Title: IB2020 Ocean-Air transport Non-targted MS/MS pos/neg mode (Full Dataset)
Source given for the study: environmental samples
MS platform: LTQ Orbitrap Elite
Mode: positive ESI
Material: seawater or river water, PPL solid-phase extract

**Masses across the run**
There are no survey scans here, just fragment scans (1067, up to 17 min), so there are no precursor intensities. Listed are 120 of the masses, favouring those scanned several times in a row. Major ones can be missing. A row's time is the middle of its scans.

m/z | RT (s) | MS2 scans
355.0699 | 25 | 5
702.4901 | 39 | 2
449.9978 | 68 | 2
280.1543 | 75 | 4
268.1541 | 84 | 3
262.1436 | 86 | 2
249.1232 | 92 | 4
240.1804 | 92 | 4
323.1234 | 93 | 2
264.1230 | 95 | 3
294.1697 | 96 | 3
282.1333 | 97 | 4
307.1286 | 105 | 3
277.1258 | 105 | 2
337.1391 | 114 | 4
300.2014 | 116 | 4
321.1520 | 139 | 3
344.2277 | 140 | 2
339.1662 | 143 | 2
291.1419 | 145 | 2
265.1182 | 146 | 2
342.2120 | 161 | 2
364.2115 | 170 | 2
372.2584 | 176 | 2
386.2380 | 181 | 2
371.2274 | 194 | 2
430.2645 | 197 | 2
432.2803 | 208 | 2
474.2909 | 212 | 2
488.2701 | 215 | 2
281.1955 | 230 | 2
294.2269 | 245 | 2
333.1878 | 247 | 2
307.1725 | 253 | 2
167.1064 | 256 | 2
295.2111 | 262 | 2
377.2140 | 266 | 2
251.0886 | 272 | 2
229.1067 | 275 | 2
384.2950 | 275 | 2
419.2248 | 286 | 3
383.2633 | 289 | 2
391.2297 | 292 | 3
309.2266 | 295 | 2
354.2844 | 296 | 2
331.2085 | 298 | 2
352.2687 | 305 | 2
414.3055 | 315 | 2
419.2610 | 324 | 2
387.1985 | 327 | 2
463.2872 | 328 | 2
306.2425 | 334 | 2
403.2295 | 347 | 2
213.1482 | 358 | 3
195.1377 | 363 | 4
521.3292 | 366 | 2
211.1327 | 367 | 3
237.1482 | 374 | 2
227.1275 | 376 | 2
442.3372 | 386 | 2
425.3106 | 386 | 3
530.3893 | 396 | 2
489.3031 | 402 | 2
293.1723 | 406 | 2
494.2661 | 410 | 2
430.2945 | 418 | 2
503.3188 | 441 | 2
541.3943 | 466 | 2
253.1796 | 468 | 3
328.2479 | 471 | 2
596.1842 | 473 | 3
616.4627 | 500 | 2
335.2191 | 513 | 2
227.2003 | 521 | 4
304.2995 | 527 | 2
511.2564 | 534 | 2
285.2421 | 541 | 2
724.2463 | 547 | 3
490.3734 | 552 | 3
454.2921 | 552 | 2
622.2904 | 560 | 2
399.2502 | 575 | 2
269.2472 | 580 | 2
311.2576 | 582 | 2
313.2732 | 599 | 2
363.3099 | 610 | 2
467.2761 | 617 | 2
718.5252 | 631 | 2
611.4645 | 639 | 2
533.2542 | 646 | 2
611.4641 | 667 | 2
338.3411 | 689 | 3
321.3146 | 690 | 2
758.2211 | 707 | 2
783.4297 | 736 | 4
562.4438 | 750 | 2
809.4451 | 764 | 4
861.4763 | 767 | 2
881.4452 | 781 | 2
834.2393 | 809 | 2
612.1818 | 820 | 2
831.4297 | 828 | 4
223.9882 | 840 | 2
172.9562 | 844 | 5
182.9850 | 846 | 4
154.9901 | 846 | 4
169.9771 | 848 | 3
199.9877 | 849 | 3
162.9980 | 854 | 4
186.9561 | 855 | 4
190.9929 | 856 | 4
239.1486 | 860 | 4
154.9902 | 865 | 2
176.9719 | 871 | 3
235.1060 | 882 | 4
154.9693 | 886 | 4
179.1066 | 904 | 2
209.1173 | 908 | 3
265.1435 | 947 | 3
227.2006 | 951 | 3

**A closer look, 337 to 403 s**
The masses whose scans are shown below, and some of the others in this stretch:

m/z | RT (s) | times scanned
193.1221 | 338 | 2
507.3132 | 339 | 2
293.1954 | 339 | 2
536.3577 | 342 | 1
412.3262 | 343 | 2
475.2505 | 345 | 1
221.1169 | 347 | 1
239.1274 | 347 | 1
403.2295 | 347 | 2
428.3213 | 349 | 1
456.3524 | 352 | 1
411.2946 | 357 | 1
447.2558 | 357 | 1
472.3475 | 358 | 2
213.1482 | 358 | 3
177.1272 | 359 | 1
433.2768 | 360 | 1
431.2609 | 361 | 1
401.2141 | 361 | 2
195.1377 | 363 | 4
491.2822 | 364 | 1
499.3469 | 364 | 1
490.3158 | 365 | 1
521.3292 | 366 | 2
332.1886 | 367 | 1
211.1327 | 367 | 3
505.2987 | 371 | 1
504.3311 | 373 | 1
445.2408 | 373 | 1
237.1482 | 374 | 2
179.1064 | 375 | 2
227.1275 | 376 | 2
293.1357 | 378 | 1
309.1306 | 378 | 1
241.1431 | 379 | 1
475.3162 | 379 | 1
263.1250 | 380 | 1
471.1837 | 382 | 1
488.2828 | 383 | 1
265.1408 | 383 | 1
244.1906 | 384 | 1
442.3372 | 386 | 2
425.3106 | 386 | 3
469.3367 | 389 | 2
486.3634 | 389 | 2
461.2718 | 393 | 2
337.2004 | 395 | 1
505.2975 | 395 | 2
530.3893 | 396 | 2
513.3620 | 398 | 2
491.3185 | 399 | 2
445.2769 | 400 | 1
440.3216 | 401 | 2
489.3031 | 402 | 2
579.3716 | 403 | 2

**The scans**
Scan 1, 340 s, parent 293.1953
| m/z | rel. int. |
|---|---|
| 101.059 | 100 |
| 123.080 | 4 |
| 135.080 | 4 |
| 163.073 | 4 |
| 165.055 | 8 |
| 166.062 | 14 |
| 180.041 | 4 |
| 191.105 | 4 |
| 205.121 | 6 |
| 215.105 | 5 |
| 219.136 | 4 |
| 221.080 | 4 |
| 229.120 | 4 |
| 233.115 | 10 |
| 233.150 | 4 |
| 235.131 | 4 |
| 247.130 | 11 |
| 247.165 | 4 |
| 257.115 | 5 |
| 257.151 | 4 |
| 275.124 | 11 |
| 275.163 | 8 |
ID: Ion formula probably C14H29O6+. A better scan would help confirm this.
Annotated peaks:
  205.121 C13H17O2+
  101.059 C5H9O2+

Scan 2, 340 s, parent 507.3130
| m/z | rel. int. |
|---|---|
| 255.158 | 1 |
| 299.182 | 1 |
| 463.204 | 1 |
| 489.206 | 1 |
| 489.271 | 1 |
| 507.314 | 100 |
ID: Ion formula probably C23H48NaO10+. Another ion of the same compound would help confirm this.

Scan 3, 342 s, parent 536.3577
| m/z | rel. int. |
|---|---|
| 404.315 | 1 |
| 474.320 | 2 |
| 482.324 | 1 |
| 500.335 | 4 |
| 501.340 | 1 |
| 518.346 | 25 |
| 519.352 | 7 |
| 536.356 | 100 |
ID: Ion formula probably C30H50NO7+.
Annotated peaks:
  536.356 C30H50NO7+ precursor
  518.346 C30H48NO6+
  500.335 C30H46NO5+
  474.320 C28H44NO5+

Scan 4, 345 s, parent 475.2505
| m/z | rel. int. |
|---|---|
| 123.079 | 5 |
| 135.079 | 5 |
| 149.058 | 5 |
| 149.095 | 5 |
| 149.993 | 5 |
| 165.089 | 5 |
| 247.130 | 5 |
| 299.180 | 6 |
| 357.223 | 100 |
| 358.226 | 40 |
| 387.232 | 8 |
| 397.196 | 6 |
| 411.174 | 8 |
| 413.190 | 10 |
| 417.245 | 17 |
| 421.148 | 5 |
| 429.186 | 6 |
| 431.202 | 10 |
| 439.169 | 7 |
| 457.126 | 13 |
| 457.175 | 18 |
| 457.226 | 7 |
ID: Ion C21H40NaO10+, likely [M+Na]+ of C21H40O10; structure open. Another ion of the same compound would help confirm this.
Annotated peaks:
  417.245 C21H37O8+
  387.232 C18H36NaO7+
  357.223 C17H34NaO6+
  149.095 C10H13O+
  149.058 C9H9O2+
  135.079 C9H11O+
  123.079 C8H11O+

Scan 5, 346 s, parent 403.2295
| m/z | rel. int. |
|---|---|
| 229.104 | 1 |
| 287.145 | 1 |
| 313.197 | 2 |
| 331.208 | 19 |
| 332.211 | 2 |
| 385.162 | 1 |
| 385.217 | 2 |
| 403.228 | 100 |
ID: Ion C18H36NaO8+, likely [M+Na]+ of C18H36O8; structure open.
Annotated peaks:
  403.228 C18H36NaO8+ precursor
  385.217 C18H34NaO7+
  331.208 C15H32NaO6+
  313.197 C15H30NaO5+
  287.145 C12H24NaO6+
Structure candidates for C18H36O8 [M+Na]+, most likely first:
  CCC(C)COCCOCCOCCOCCOCCOCCC(=O)O: 39%
  CCCCCOCCOCCOCCOCCOCCOCCC(=O)O: 21%
  CC(O)COC(C)COC(C)COC(C)COC(C)COCCC(=O)O: 5%
  not listed: 35%

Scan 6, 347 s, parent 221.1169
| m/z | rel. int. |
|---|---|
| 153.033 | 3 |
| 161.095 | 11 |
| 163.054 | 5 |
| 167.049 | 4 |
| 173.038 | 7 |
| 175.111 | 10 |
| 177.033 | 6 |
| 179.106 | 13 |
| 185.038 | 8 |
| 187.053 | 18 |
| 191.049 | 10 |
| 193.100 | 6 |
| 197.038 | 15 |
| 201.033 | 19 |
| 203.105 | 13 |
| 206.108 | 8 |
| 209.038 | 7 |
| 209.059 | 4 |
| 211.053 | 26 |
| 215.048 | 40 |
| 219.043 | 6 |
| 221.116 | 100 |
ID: The ion is C13H17O3+. A better scan would help confirm this.

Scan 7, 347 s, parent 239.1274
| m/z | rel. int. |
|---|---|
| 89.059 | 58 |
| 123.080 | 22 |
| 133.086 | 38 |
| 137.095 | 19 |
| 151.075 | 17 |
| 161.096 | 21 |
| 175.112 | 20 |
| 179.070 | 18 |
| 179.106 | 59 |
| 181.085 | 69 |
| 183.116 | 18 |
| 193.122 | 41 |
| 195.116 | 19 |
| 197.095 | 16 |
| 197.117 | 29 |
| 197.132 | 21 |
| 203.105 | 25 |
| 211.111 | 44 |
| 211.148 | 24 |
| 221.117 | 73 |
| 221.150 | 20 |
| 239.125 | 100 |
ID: Ion C13H19O4+, likely [M+H]+ of C13H18O4; structure open.
Annotated peaks:
  239.125 C13H19O4+ precursor
  221.117 C13H17O3+
  203.105 C13H15O2+
  197.117 C11H17O3+
  193.122 C12H17O2+
  181.085 C10H13O3+
  179.106 C11H15O2+
  179.070 C10H11O3+
  175.112 C12H15O+
  161.096 C11H13O+
  151.075 C9H11O2+
  137.095 C9H13O+
  133.086 C6H13O3+
  123.080 C8H11O+
  89.059 C4H9O2+

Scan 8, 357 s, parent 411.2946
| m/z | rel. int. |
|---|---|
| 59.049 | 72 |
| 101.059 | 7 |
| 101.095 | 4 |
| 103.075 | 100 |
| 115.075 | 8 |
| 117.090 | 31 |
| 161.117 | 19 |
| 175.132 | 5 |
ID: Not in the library, but it fragments like PPG (7) (CC(O)COC(C)COC(C)COC(C)COC(C)COC(C)COC(C)CO) offset by -14.0157 = -CH2. 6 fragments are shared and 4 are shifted. So [M+H]+ of C20H42O8. The formula is firmer than the structure.
Annotated peaks:
  175.132 C9H19O3+
  161.117 C8H17O3+
  117.090 C6H13O2+
  103.075 C5H11O2+
  101.095 C6H13O+
  59.049 C3H7O+

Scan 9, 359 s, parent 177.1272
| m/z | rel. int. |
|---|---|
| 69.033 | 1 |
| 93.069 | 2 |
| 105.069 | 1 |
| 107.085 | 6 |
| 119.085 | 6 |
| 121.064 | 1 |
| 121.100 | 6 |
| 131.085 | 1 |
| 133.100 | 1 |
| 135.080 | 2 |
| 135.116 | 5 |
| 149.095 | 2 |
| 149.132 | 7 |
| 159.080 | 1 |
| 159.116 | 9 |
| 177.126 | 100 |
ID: The ion is C12H17O+.
Annotated peaks:
  177.126 C12H17O+ precursor
  159.116 C12H15+
  149.132 C11H17+
  149.095 C10H13O+
  135.116 C10H15+
  135.080 C9H11O+
  133.100 C10H13+
  131.085 C10H11+
  121.100 C9H13+
  121.064 C8H9O+
  119.085 C9H11+
  107.085 C8H11+
  105.069 C8H9+
  93.069 C7H9+
  69.033 C4H5O+

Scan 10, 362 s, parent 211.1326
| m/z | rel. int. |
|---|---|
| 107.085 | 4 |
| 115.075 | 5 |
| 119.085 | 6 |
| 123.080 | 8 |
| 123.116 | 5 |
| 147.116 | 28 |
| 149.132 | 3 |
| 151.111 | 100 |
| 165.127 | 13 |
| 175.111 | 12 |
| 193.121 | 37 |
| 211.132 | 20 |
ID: Ion C12H19O3+, likely [M+H]+ of C12H18O3; structure open.
Annotated peaks:
  211.132 C12H19O3+ precursor
  193.121 C12H17O2+
  175.111 C12H15O+
  165.127 C11H17O+
  151.111 C10H15O+
  147.116 C11H15+
  123.116 C9H15+
  123.080 C8H11O+
  119.085 C9H11+
  115.075 C6H11O2+
  107.085 C8H11+
Structure candidates for C12H18O3 [M+H]+, most likely first:
  Jasmonic acid, CCC=CCC1C(=O)CCC1CC(=O)O: 21%
  CCCc1oc(CCC(=O)O)c(C)c1C (in silico): 9%
  not listed: 70%

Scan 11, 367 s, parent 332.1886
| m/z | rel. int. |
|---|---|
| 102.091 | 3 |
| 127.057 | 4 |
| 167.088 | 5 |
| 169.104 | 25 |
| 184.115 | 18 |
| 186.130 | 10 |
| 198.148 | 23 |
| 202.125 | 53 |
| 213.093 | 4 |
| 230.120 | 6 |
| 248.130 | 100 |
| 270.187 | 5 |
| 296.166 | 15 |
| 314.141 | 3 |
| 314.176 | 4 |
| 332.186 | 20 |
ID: Ion C16H30NO4S+, likely [M+H]+ of C16H29NO4S; structure open.
Annotated peaks:
  332.186 C16H30NO4S+ precursor
  314.176 C16H28NO3S+
  296.166 C16H26NO2S+
  270.187 C15H28NOS+
  248.130 C11H22NO3S+
  230.120 C11H20NO2S+
  213.093 C11H17O2S+
  202.125 C10H20NOS+
  198.148 C11H20NO2+
  186.130 C10H20NS+
  184.115 C10H18NS+
  169.104 C10H17S+
  167.088 C10H15S+

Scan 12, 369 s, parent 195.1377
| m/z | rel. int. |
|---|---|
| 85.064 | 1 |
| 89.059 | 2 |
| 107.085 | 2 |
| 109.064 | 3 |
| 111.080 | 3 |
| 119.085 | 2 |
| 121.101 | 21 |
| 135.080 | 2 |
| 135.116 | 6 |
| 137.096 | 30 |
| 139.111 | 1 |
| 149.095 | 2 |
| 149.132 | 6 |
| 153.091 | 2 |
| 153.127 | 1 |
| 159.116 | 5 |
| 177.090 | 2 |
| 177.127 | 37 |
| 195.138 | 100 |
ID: The ion is C12H19O2+.
Annotated peaks:
  195.138 C12H19O2+ precursor
  177.127 C12H17O+
  159.116 C12H15+
  153.091 C9H13O2+
  149.132 C11H17+
  149.095 C10H13O+
  137.096 C9H13O+
  135.116 C10H15+
  135.080 C9H11O+
  121.101 C9H13+
  119.085 C9H11+
  111.080 C7H11O+
  109.064 C7H9O+
  107.085 C8H11+
  85.064 C5H9O+

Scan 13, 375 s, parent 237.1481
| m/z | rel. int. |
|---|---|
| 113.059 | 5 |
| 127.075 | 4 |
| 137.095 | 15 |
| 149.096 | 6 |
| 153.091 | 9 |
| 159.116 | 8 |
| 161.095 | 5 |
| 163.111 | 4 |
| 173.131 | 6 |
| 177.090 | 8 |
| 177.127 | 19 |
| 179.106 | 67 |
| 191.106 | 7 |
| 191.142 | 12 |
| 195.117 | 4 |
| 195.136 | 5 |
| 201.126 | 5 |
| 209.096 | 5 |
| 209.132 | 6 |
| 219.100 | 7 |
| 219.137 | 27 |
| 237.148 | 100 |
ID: The ion is C14H21O3+.
Annotated peaks:
  237.148 C14H21O3+ precursor
  219.137 C14H19O2+
  201.126 C14H17O+
  195.136 C12H19O2+
  191.142 C13H19O+
  191.106 C12H15O2+
  179.106 C11H15O2+
  177.127 C12H17O+
  177.090 C11H13O2+
  173.131 C13H17+
  163.111 C11H15O+
  161.095 C11H13O+
  159.116 C12H15+
  153.091 C9H13O2+
  149.096 C10H13O+
  137.095 C9H13O+
  127.075 C7H11O2+
  113.059 C6H9O2+

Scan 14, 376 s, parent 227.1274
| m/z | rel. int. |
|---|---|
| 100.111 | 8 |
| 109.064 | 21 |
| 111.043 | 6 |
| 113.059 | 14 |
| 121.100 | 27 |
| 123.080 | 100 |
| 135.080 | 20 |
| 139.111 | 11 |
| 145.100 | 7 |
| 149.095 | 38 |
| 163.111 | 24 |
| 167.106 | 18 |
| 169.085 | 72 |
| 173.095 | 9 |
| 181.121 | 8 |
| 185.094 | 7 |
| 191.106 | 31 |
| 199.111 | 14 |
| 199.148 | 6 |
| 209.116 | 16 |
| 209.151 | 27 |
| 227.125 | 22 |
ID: Ion C12H19O4+, likely [M+H]+ of C12H18O4; structure open.
Annotated peaks:
  227.125 C12H19O4+ precursor
  209.116 C12H17O3+
  191.106 C12H15O2+
  181.121 C11H17O2+
  173.095 C12H13O+
  169.085 C9H13O3+
  167.106 C10H15O2+
  163.111 C11H15O+
  149.095 C10H13O+
  145.100 C11H13+
  139.111 C9H15O+
  135.080 C9H11O+
  123.080 C8H11O+
  121.100 C9H13+
  113.059 C6H9O2+
  111.043 C6H7O2+
  109.064 C7H9O+

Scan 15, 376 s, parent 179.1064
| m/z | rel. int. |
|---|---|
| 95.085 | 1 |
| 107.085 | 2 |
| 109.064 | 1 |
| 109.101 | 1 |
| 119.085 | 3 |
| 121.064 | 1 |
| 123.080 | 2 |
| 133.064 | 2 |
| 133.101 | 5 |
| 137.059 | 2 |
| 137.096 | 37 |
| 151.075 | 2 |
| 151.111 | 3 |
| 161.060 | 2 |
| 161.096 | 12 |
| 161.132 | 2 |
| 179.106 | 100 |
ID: The ion is C11H15O2+. Class: Organooxygen compounds. May be an in-source fragment.
Annotated peaks:
  179.106 C11H15O2+ precursor
  161.096 C11H13O+
  151.111 C10H15O+
  151.075 C9H11O2+
  137.096 C9H13O+
  137.059 C8H9O2+
  133.101 C10H13+
  133.064 C9H9O+
  123.080 C8H11O+
  119.085 C9H11+
  107.085 C8H11+

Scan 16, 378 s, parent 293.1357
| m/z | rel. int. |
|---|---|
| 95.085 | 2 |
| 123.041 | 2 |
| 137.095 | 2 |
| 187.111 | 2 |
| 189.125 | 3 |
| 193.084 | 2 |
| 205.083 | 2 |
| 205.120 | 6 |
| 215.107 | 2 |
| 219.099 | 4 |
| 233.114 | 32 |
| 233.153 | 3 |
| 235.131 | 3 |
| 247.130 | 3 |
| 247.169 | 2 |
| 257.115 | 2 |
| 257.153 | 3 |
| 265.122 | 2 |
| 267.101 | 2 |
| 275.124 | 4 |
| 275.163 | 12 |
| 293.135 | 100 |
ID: The ion is C14H22NaO5+. Another ion of the same compound would help confirm this.
Annotated peaks:
  293.135 C14H22NaO5+ precursor
  275.124 C14H20NaO4+
  247.130 C13H20NaO3+
  233.114 C12H18NaO3+
  205.083 C10H14NaO3+
  193.084 C11H13O3+
  189.125 C11H18NaO+
  187.111 C13H15O+
  137.095 C9H13O+
  123.041 C5H8NaO2+
  95.085 C7H11+

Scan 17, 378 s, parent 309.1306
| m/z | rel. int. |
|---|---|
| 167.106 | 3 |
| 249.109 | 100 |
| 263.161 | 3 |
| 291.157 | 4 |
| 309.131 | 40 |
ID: Ion C14H22NaO6+, likely [M+Na]+ of C14H22O6; structure open.
Annotated peaks:
  309.131 C14H22NaO6+ precursor
  249.109 C12H18NaO4+

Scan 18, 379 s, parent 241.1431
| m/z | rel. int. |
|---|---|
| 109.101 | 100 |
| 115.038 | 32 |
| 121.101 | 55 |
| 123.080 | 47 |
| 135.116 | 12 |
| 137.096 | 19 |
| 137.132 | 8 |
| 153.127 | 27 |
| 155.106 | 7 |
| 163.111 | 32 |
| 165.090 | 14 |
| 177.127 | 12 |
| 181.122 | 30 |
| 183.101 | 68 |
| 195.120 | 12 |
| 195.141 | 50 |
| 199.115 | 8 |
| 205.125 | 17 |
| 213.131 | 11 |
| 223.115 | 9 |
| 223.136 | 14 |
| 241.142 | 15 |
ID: Ion C13H21O4+, likely [M+H]+ of C13H20O4; structure open.
Annotated peaks:
  241.142 C13H21O4+ precursor
  183.101 C10H15O3+
  181.122 C11H17O2+
  177.127 C12H17O+
  165.090 C10H13O2+
  163.111 C11H15O+
  155.106 C9H15O2+
  153.127 C10H17O+
  137.132 C10H17+
  137.096 C9H13O+
  135.116 C10H15+
  123.080 C8H11O+
  121.101 C9H13+
  115.038 C5H7O3+
  109.101 C8H13+

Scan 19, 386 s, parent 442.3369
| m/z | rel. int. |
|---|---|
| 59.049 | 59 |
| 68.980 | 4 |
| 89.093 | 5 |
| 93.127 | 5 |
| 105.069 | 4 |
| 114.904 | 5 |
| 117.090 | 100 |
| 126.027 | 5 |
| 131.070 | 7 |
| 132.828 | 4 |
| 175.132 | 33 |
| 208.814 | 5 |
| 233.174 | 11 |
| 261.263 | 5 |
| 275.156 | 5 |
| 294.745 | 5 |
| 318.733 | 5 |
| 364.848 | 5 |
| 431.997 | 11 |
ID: Likely PPG (7), CC(O)COC(C)COC(C)COC(C)COC(C)COC(C)COC(C)CO or a close isomer (C21H44O8, [M+NH4]+). A better scan would help confirm this.
Annotated peaks:
  233.174 C12H25O4+
  175.132 C9H19O3+
  131.070 C6H11O3+
  117.090 C6H13O2+
  105.069 C8H9+
  59.049 C3H7O+
Structure candidates for C21H44O8 [M+NH4]+, most likely first:
  PPG (7), CC(O)COC(C)COC(C)COC(C)COC(C)COC(C)COC(C)CO: 45%
  CC(O)COCC(C)OCC(C)OCC(C)OCC(C)OCC(C)OCC(C)O: 5%
  not listed: 50%

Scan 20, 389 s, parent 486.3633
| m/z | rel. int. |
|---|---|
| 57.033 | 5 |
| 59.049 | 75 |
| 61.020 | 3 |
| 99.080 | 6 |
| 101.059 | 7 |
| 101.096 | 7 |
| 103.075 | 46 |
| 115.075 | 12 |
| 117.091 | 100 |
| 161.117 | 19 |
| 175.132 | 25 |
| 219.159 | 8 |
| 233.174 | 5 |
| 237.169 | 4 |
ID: Ion C23H52NO9+, likely [M+NH4]+ of C23H48O9; structure open.
Annotated peaks:
  237.169 C11H25O5+
  233.174 C12H25O4+
  219.159 C11H23O4+
  175.132 C9H19O3+
  161.117 C8H17O3+
  117.091 C6H13O2+
  115.075 C6H11O2+
  103.075 C5H11O2+
  101.096 C6H13O+
  101.059 C5H9O2+
  99.080 C6H11O+
  59.049 C3H7O+
  57.033 C3H5O+
Structure candidates for C23H48O9 [M+NH4]+, most likely first:
  CC(O)COC(C)COC(C)COC(C)COC(C)COC(C)COC(C)COCCO (in silico): 9%
  CC(CO)OCC(C)OCC(C)OCC(C)OCC(C)OCC(C)OCC(C)OCCO (in silico): 3%
  not listed: 88%

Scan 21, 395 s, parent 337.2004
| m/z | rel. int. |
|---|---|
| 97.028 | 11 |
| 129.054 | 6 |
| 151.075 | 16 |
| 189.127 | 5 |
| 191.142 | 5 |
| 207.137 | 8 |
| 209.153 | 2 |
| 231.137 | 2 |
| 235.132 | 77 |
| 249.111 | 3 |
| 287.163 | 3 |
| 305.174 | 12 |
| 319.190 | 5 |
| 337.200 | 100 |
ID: The ion is C19H29O5+.
Annotated peaks:
  337.200 C19H29O5+ precursor
  319.190 C19H27O4+
  305.174 C18H25O4+
  235.132 C14H19O3+
  207.137 C13H19O2+
  191.142 C13H19O+
  189.127 C13H17O+
  151.075 C9H11O2+
  129.054 C6H9O3+
  97.028 C5H5O2+

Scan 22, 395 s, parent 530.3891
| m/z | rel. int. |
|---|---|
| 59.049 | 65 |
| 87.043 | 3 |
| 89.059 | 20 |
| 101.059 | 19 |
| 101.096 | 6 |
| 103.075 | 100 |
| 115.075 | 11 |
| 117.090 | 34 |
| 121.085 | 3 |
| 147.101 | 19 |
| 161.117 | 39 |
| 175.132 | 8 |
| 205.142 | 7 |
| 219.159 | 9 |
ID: Ion C25H56NO10+, likely [M+NH4]+ of C25H52O10; structure open.
Annotated peaks:
  219.159 C11H23O4+
  205.142 C10H21O4+
  175.132 C9H19O3+
  161.117 C8H17O3+
  147.101 C7H15O3+
  117.090 C6H13O2+
  115.075 C6H11O2+
  103.075 C5H11O2+
  101.096 C6H13O+
  101.059 C5H9O2+
  89.059 C4H9O2+
  59.049 C3H7O+
Structure candidates for C25H52O10 [M+NH4]+, most likely first:
  CC(CO)OCC(C)OCC(C)OCC(C)OCC(C)OCC(C)OCC(C)OCCOCCO (in silico): 13%
  not listed: 87%

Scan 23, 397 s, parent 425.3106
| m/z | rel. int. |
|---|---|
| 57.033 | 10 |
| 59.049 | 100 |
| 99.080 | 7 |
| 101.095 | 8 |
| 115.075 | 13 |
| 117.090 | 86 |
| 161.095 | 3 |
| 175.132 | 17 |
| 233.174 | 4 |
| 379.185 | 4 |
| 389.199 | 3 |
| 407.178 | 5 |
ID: Elutes with scan 19, and the two masses fit one molecule, C21H44O8, as [M+NH4]+ there and [M+H]+ here. Tentative: PPG (7) (C21H44O8, [M+H]+), CC(O)COC(C)COC(C)COC(C)COC(C)COC(C)COC(C)CO, or a close isomer.
Annotated peaks:
  233.174 C12H25O4+
  175.132 C9H19O3+
  117.090 C6H13O2+
  115.075 C6H11O2+
  99.080 C6H11O+
  59.049 C3H7O+
  57.033 C3H5O+

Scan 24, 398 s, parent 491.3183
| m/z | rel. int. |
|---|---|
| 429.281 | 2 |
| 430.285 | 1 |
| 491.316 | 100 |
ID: Ion C23H48NaO9+, likely [M+Na]+ of C23H48O9; structure open. Another ion of the same compound would help confirm this.
Annotated peaks:
  491.316 C23H48NaO9+ precursor
  429.281 C21H42NaO7+

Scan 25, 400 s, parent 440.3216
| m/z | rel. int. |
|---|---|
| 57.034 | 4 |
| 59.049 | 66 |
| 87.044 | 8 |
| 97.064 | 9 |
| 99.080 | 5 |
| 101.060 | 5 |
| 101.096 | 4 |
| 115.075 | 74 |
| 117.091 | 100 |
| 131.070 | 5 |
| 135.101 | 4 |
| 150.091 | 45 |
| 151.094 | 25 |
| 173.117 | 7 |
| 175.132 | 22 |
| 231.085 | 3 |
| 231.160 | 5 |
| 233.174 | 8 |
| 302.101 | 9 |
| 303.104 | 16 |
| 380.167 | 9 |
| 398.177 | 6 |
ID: The ion is C21H46NO8+.
Annotated peaks:
  233.174 C12H25O4+
  175.132 C9H19O3+
  173.117 C9H17O3+
  150.091 C9H12NO+
  131.070 C6H11O3+
  117.091 C6H13O2+
  115.075 C6H11O2+
  101.060 C5H9O2+
  99.080 C6H11O+
  97.064 C6H9O+
  87.044 C4H7O2+
  59.049 C3H7O+

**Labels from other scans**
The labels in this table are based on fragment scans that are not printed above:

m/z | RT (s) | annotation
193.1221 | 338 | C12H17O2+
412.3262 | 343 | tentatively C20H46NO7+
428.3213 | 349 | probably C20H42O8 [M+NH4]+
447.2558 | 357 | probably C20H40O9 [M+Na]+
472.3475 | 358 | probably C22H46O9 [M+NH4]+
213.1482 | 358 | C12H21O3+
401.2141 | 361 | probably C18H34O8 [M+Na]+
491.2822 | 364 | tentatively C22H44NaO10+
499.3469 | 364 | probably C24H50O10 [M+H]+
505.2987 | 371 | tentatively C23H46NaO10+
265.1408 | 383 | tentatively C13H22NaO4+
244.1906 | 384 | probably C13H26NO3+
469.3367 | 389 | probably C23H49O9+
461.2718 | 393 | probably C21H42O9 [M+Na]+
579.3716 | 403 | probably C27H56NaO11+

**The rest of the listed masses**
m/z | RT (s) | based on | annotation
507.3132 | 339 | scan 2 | tentatively C23H48NaO10+, in a PEG-type series, so probably a contaminant
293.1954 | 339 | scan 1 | tentatively C14H29O6+
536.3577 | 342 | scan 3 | tentatively C30H50NO7+
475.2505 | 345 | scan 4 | probably C21H40O10 [M+Na]+
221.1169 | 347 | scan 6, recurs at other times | probably C13H17O3+ (perhaps background, or a peak's tail)
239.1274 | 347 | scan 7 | probably C13H18O4 [M+H]+
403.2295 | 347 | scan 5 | probably C18H36O8 [M+Na]+
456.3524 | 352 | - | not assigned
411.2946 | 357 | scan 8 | probably C20H42O8 [M+H]+
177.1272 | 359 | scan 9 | C12H17O+
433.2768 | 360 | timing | probably [M+Na]+ of the molecule that gives 411.2946 (C20H42O8)
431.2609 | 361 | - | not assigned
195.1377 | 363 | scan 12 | C12H19O2+
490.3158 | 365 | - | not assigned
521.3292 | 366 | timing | probably [M+Na]+ of the molecule that gives 499.3469 (C24H50O10)
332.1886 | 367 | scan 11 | probably C16H29NO4S [M+H]+
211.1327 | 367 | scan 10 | probably C12H18O3 [M+H]+
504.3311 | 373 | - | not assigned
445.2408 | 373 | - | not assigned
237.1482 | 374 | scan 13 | C14H21O3+
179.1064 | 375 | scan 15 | C11H15O2+
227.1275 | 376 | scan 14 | probably C12H18O4 [M+H]+
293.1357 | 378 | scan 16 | probably C14H22NaO5+
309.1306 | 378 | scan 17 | probably C14H22O6 [M+Na]+
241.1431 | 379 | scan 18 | probably C13H20O4 [M+H]+
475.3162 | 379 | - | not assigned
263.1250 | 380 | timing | probably [M+Na]+ of the molecule that gives 241.1431 (C13H20O4)
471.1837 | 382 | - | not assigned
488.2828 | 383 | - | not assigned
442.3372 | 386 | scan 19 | likely PPG (7) or an isomer, C21H44O8 [M+NH4]+, usually a lab contaminant
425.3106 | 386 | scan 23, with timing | probably [M+H]+ of the molecule that gives 442.3372 (likely PPG (7) or an isomer), usually a lab contaminant
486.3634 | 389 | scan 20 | probably C23H48O9 [M+NH4]+
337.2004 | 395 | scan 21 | C19H29O5+
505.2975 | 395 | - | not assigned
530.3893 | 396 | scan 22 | probably C25H52O10 [M+NH4]+
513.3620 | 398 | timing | probably [M+H]+ of the molecule that gives 530.3893 (C25H52O10)
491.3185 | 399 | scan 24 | probably C23H48O9 [M+Na]+
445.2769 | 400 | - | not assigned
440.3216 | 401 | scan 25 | C21H46NO8+
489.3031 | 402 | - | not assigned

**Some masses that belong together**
- At 357 s, 2 masses probably come from one molecule, C20H42O8: 411.2946 [M+H]+ and 433.2768 [M+Na]+.
- At 364 s, 2 masses probably come from one molecule, C24H50O10: 499.3469 [M+H]+ and 521.3292 [M+Na]+.
- At 379 s, 2 masses probably come from one molecule, C13H20O4: 241.1431 [M+H]+ and 263.1250 [M+Na]+.
- At 386 s, 2 masses probably come from one molecule, likely PPG (7) or an isomer (C21H44O8), usually a lab contaminant: 442.3372 [M+NH4]+ and 425.3106 [M+H]+.
- At 396 s, 2 masses probably come from one molecule, C25H52O10: 530.3893 [M+NH4]+ and 513.3620 [M+H]+.